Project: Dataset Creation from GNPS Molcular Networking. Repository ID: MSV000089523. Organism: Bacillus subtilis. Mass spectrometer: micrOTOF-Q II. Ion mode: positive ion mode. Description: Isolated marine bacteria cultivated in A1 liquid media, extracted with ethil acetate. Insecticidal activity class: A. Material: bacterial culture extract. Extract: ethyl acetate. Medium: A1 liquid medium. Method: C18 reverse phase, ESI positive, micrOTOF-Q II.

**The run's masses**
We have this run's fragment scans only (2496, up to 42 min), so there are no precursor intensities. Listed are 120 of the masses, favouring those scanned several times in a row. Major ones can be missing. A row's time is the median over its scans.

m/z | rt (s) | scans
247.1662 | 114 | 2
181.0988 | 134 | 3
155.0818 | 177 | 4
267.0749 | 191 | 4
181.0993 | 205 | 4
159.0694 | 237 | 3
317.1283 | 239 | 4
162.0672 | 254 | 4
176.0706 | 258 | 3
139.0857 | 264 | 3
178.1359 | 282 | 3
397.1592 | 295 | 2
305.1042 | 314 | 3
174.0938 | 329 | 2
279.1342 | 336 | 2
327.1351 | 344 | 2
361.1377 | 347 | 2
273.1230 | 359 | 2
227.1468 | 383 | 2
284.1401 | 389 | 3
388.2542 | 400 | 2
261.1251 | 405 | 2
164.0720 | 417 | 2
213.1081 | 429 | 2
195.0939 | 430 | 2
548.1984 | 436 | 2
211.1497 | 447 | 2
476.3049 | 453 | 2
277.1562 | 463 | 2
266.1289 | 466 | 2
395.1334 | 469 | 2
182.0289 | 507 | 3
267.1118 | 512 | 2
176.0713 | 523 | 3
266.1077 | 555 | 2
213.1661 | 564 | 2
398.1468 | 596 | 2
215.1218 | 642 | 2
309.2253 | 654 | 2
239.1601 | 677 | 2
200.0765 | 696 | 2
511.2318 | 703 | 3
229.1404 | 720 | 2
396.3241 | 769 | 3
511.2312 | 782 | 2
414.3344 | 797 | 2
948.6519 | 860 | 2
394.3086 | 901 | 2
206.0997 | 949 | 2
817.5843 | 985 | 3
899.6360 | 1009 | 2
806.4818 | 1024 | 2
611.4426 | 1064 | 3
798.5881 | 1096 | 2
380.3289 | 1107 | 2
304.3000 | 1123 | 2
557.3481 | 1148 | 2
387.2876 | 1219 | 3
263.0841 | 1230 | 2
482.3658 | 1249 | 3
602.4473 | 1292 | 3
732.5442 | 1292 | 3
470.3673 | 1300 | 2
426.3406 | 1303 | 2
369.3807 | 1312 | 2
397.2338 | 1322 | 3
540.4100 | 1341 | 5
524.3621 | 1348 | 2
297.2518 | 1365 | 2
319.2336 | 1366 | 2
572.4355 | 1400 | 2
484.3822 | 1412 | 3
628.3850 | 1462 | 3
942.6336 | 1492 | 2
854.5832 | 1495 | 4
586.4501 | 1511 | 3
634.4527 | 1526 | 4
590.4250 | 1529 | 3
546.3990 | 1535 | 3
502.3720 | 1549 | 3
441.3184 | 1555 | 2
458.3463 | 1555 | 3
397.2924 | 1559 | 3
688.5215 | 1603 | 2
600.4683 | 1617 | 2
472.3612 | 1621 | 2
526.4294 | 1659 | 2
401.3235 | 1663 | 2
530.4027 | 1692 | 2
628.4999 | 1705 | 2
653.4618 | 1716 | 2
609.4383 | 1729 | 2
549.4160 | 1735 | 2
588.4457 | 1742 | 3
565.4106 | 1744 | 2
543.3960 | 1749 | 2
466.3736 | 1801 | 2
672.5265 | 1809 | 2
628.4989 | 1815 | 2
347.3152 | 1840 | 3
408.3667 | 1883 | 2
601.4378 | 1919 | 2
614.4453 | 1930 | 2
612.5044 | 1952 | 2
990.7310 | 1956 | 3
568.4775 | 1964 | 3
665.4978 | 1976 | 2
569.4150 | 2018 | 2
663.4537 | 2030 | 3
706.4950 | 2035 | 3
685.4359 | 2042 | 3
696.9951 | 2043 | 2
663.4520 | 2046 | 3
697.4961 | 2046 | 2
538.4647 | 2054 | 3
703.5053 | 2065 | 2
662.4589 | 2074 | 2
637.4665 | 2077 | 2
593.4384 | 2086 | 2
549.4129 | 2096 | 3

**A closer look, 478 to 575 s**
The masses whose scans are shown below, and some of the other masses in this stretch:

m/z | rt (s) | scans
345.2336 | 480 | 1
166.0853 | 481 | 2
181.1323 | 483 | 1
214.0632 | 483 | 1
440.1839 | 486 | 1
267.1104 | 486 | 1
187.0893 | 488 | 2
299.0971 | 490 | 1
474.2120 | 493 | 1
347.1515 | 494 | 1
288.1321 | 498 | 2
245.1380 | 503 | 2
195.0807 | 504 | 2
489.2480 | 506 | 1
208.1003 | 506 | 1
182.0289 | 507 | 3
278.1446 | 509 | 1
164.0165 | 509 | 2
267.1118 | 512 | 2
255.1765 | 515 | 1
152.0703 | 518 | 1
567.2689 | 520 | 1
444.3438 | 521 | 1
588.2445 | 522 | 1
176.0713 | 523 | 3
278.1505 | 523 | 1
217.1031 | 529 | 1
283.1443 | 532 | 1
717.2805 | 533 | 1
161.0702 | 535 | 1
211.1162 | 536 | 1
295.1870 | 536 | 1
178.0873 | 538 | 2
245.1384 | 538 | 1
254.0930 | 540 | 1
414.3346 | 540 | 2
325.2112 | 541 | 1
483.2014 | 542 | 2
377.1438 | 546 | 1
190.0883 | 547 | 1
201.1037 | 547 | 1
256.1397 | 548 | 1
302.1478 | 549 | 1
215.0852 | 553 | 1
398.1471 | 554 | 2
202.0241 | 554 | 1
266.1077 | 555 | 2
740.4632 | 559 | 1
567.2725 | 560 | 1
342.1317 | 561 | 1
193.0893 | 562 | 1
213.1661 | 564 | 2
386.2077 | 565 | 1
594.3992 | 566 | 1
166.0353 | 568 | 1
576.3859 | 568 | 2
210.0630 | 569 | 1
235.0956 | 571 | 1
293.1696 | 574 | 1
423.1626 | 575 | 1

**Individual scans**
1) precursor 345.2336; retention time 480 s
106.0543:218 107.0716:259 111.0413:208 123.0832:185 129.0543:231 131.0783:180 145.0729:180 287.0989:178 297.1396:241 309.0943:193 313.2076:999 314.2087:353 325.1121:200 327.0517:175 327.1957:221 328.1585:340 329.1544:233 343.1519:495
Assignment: Precursor loses CH4O to 313.2076.

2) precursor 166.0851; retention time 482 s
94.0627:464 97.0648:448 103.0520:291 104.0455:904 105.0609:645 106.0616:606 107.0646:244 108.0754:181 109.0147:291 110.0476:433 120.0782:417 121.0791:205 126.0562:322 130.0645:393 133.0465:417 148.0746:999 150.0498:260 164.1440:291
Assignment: Tentative composition C9H12NO2+. Some main peaks are unassigned, so the spectrum may be mixed.

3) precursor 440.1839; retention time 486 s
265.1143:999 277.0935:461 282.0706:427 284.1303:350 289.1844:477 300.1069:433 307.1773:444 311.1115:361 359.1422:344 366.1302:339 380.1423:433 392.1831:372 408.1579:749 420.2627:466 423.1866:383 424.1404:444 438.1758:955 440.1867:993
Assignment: Precursor loses CH4O to 408.1579.

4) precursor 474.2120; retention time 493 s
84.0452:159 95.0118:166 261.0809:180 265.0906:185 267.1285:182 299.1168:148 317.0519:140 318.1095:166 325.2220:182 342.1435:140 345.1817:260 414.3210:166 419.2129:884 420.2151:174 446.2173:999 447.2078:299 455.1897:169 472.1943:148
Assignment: Precursor loses CO to 446.2173. Small ions: 84.0452 C4H6NO+.

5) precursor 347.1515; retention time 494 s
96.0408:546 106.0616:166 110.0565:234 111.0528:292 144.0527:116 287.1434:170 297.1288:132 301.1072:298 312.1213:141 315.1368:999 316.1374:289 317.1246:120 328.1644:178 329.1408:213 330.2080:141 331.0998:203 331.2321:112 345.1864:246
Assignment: Precursor loses H2O to 329.1408, C2H6O to 301.1072.

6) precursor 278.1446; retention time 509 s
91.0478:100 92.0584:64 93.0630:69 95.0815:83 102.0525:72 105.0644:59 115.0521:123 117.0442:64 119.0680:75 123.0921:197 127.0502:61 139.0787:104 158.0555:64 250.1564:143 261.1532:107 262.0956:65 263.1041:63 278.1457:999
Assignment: Small ions: 123.0921 C7H11N2+, 119.0680 C5H11O3+.

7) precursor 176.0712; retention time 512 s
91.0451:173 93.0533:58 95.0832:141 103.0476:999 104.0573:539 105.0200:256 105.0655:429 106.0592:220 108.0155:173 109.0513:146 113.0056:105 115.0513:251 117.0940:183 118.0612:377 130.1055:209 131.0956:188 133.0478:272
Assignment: Tentative composition C10H10NO2+. A better scan would help confirm this. Some main peaks are unassigned, so the spectrum may be mixed.

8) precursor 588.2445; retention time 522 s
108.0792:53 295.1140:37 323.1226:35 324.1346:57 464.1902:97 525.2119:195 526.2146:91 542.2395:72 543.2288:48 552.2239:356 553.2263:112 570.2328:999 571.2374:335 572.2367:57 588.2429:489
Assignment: Candidate ion formulas, none certain: C30H38NO11+, score 0.85. The first would be C30H37NO11 as [M+H]+. Under C30H38NO11+: peaks explained: 570.2328 C30H36NO10+, 552.2239 C30H34NO9+, 542.2395 C29H36NO9+, 525.2119 C29H33O9+, 464.1902 C23H30NO9+, 108.0792 C7H10N+. Precursor loses H2O to 570.2328, 2 H2O to 552.2239.

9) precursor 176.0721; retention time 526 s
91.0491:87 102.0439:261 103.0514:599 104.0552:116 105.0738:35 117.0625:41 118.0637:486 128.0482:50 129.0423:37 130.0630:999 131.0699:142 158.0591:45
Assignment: [M+H]+ of C10H9NO2; best candidate, uncertain: Indole-3-acetic acid, O=C(O)Cc1c[nH]c2ccccc12. A better scan would help confirm this. Estimated probability 0.57.
Chance of each structure for C10H9NO2 [M+H]+:
- Indole-3-acetic acid, O=C(O)Cc1c[nH]c2ccccc12 (57%)
- something else (43%)
Peak assignments:
- 158.0591 = C10H8NO+
- 130.0630 = C9H8N+
- 128.0482 = C9H6N+
- 118.0637 = C8H8N+

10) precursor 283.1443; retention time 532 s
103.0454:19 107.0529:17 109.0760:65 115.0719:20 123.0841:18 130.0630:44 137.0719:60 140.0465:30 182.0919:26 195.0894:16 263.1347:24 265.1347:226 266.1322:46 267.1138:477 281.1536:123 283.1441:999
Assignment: Likely formula C17H18N2O2 ([M+H]+, ion C17H19N2O2+). Estimated probability 0.92.
Peak assignments:
- 283.1441 = C17H19N2O2+ precursor
- 267.1138 = C16H15N2O2+
- 265.1347 = C17H17N2O+
- 137.0719 = C7H9N2O+
- 130.0630 = C9H8N+
- 109.0760 = C6H9N2+

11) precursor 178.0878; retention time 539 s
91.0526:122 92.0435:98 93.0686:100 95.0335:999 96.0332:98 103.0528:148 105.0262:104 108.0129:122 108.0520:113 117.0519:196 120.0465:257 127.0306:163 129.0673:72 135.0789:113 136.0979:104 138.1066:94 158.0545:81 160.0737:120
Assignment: Tentative composition C10H12NO2+. A better scan would help confirm this. Some main peaks are unassigned, so the spectrum may be mixed.

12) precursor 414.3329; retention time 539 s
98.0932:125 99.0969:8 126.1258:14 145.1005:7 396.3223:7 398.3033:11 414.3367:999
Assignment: Likely formula C27H43NO2 ([M+H]+, ion C27H44NO2+).

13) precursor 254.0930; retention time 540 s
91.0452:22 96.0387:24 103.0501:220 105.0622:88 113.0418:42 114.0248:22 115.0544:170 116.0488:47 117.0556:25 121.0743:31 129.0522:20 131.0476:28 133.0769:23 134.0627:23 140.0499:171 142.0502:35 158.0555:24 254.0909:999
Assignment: Candidate ion formulas, none certain: C14H12N3O2+, score 0.68. The first would be C14H11N3O2 as [M+H]+. Under C14H12N3O2+: fragment formulas: 140.0499 C10H6N+, 133.0769 C8H9N2+, 131.0476 C9H7O+, 116.0488 C8H6N+, 115.0544 C9H7+.

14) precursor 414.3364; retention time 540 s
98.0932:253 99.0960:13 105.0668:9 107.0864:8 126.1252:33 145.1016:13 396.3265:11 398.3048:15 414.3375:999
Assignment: Likely formula C27H43NO2 ([M+H]+, ion C27H44NO2+).

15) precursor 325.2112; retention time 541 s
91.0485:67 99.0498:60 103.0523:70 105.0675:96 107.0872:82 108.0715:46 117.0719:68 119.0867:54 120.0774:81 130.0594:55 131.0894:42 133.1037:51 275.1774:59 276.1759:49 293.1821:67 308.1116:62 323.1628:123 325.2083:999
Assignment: Precursor loses CH4O to 293.1821.

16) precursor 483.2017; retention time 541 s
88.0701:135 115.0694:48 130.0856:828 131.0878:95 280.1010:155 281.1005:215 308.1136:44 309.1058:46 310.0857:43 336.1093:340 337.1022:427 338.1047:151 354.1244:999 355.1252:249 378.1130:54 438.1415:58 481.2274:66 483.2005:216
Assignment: [M+H]+ of C28H26N4O4; a weak lead is 7-Hydroxystaurosporine, CNC1CC2OC(C)(C1OC)n1c3ccccc3c3c4c(c5c6ccccc6n2c5c31)C(=O)NC4O or something close to it. Estimated probability 0.50. Class: Indoles and derivatives.
Chance of each structure for C28H26N4O4 [M+H]+:
- 7-Hydroxystaurosporine, CNC1CC2OC(C)(C1OC)n1c3ccccc3c3c4c(c5c6ccccc6n2c5c31)C(=O)NC4O (18%)
- 5'-Hydroxy-staurosporine, CNC1C(O)C2OC(C)(C1OC)n1c3ccccc3c3c4c(c5c6ccccc6n2c5c31)C(=O)NC4 (8%)
- CNC1CC2OC(C)(C1CO)n1c3ccccc3c3c4c(c5c6ccccc6n2c5c31)C(=O)NC4O (3%)
- CNC1CC2OC(C)(C1OC)n1c3ccc(O)cc3c3c4c(c5c6ccccc6n2c5c31)C(=O)NC4 (3%)
- something else (68%)
Peak assignments:
- 483.2005 = C28H27N4O4+ precursor
- 438.1415 = C26H20N3O4+
- 378.1130 = C25H16NO3+
- 336.1093 = C22H14N3O+
- 310.0857 = C21H12NO2+
- 281.1005 = C15H13N4O2+
- 130.0856 = C6H12NO2+

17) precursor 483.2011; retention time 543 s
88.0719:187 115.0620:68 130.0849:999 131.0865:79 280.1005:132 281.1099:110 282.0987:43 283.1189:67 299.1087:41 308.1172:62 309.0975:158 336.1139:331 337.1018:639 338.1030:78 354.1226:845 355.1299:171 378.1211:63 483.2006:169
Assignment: [M+H]+ of C28H26N4O4; a weak lead is 7-Hydroxystaurosporine, CNC1CC2OC(C)(C1OC)n1c3ccccc3c3c4c(c5c6ccccc6n2c5c31)C(=O)NC4O or something close to it. Estimated probability 0.51. Class: Indoles and derivatives.
Chance of each structure for C28H26N4O4 [M+H]+:
- 7-Hydroxystaurosporine, CNC1CC2OC(C)(C1OC)n1c3ccccc3c3c4c(c5c6ccccc6n2c5c31)C(=O)NC4O (18%)
- 5'-Hydroxy-staurosporine, CNC1C(O)C2OC(C)(C1OC)n1c3ccccc3c3c4c(c5c6ccccc6n2c5c31)C(=O)NC4 (8%)
- CNC1CC2OC(C)(C1CO)n1c3ccccc3c3c4c(c5c6ccccc6n2c5c31)C(=O)NC4O (3%)
- CNC1CC2OC(C)(C1OC)n1c3ccc(O)cc3c3c4c(c5c6ccccc6n2c5c31)C(=O)NC4 (3%)
- something else (68%)
Peak assignments:
- 483.2006 = C28H27N4O4+ precursor
- 378.1211 = C24H16N3O2+
- 355.1299 = C24H19O3+
- 336.1139 = C22H14N3O+
- 308.1172 = C21H14N3+
- 299.1087 = C21H15O2+
- 130.0849 = C6H12NO2+

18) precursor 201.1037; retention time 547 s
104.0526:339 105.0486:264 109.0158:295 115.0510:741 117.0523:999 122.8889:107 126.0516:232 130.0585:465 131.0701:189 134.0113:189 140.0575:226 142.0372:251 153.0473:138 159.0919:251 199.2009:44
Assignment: Precursor loses C2H2O to 159.0919.

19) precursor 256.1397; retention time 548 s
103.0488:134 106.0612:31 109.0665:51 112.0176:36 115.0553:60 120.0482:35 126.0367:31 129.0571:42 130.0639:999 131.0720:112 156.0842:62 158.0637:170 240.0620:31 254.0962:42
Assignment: Unassigned.

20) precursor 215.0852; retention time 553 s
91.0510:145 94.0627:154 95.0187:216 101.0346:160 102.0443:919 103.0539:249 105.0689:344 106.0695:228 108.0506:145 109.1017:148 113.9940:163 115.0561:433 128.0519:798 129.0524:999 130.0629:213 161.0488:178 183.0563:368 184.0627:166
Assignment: Precursor loses CH4O to 183.0563. Small ions: 109.1017 C8H13+.

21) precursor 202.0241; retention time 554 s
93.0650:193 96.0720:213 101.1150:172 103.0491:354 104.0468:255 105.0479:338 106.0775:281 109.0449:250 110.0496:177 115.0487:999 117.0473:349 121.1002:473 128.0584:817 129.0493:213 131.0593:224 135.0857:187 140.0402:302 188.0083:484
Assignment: Precursor loses H3PO4 to 104.0468.

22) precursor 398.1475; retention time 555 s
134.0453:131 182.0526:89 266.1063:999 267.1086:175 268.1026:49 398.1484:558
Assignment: Likely formula C16H23N5O5S ([M+H]+, ion C16H24N5O5S+). Estimated probability 0.84. Class: Purine nucleosides.
Chance of each structure for C16H23N5O5S [M+H]+:
- 2-Methylthioribosyl-trans-zeatin, CSc1nc(NCC=C(C)CO)c2ncn(C3OC(CO)C(O)C3O)c2n1 (15%)
- CSc1nc(NC(O)C=C(C)C)c2ncn(C3OC(CO)C(O)C3O)c2n1 (11%)
- something else (74%)
Peak assignments:
- 398.1484 = C16H24N5O5S+ precursor
- 268.1026 = C10H14N5O4+
- 266.1063 = C11H16N5OS+

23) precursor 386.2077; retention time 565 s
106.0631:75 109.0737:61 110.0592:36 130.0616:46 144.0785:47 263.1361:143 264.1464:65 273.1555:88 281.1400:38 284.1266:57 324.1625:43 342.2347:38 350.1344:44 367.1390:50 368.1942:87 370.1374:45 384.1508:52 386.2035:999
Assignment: Candidate ion formulas, none certain: C21H28N3O4+, score 0.64. The first would be C21H27N3O4 as [M+H]+. Under C21H28N3O4+: fragment formulas: 368.1942 C21H26N3O3+, 284.1266 C17H18NO3+, 273.1555 C16H21N2O2+, 264.1464 C17H18N3+, 263.1361 C14H19N2O3+, 144.0785 C10H10N+, 130.0616 C4H8N3O2+, 110.0592 C6H8NO+, 109.0737 C6H9N2+, 106.0631 C7H8N+. Precursor loses H2O to 368.1942.

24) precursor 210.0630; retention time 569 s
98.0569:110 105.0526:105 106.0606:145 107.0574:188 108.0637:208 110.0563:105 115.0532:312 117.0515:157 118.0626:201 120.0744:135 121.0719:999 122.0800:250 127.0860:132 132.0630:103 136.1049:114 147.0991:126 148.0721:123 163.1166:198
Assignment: Small ions: 122.0800 C4H12NO3+, 108.0637 C3H10NO3+, 105.0526 C4H9O3+.

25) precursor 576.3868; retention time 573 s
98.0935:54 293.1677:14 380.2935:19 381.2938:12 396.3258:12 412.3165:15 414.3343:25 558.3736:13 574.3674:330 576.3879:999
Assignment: Ion formula C33H54NO7+; adduct and structure open.

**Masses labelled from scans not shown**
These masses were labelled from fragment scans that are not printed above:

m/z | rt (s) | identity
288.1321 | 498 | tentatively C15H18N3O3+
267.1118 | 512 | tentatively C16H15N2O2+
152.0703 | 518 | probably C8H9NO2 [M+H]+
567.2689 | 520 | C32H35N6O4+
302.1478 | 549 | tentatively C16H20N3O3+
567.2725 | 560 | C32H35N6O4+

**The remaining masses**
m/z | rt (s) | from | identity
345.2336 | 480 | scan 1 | no label
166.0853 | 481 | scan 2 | tentatively C9H12NO2+ (the spectrum may be mixed)
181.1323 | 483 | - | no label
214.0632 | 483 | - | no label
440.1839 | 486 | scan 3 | no label
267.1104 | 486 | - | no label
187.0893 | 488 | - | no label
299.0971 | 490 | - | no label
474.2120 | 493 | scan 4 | no label
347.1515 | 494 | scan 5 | no label
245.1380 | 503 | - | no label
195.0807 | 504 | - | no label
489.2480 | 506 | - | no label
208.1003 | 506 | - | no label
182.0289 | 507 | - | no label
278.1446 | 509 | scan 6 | no label
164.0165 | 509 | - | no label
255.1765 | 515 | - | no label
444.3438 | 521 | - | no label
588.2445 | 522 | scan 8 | no label
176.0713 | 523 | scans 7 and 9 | tentatively Indole-3-acetic acid, C10H9NO2 [M+H]+
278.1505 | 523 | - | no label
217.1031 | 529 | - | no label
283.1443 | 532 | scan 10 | probably C17H18N2O2 [M+H]+
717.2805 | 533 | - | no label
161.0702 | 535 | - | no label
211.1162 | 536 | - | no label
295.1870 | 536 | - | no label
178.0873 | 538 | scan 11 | tentatively C10H12NO2+ (the spectrum may be mixed)
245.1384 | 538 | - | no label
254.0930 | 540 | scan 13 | no label
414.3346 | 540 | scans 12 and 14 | probably C27H43NO2 [M+H]+
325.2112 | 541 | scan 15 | no label
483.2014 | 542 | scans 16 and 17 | tentatively 7-Hydroxystaurosporine or an isomer, C28H26N4O4 [M+H]+
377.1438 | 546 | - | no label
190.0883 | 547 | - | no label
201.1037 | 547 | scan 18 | no label
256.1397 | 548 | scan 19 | no label
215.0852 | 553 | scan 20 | no label
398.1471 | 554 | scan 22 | probably C16H23N5O5S [M+H]+
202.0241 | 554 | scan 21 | no label
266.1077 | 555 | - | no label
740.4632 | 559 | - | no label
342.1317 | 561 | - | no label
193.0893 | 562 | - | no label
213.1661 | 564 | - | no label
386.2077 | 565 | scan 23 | no label
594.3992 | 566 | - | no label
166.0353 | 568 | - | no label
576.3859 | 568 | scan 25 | probably C33H54NO7+
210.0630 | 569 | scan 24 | no label
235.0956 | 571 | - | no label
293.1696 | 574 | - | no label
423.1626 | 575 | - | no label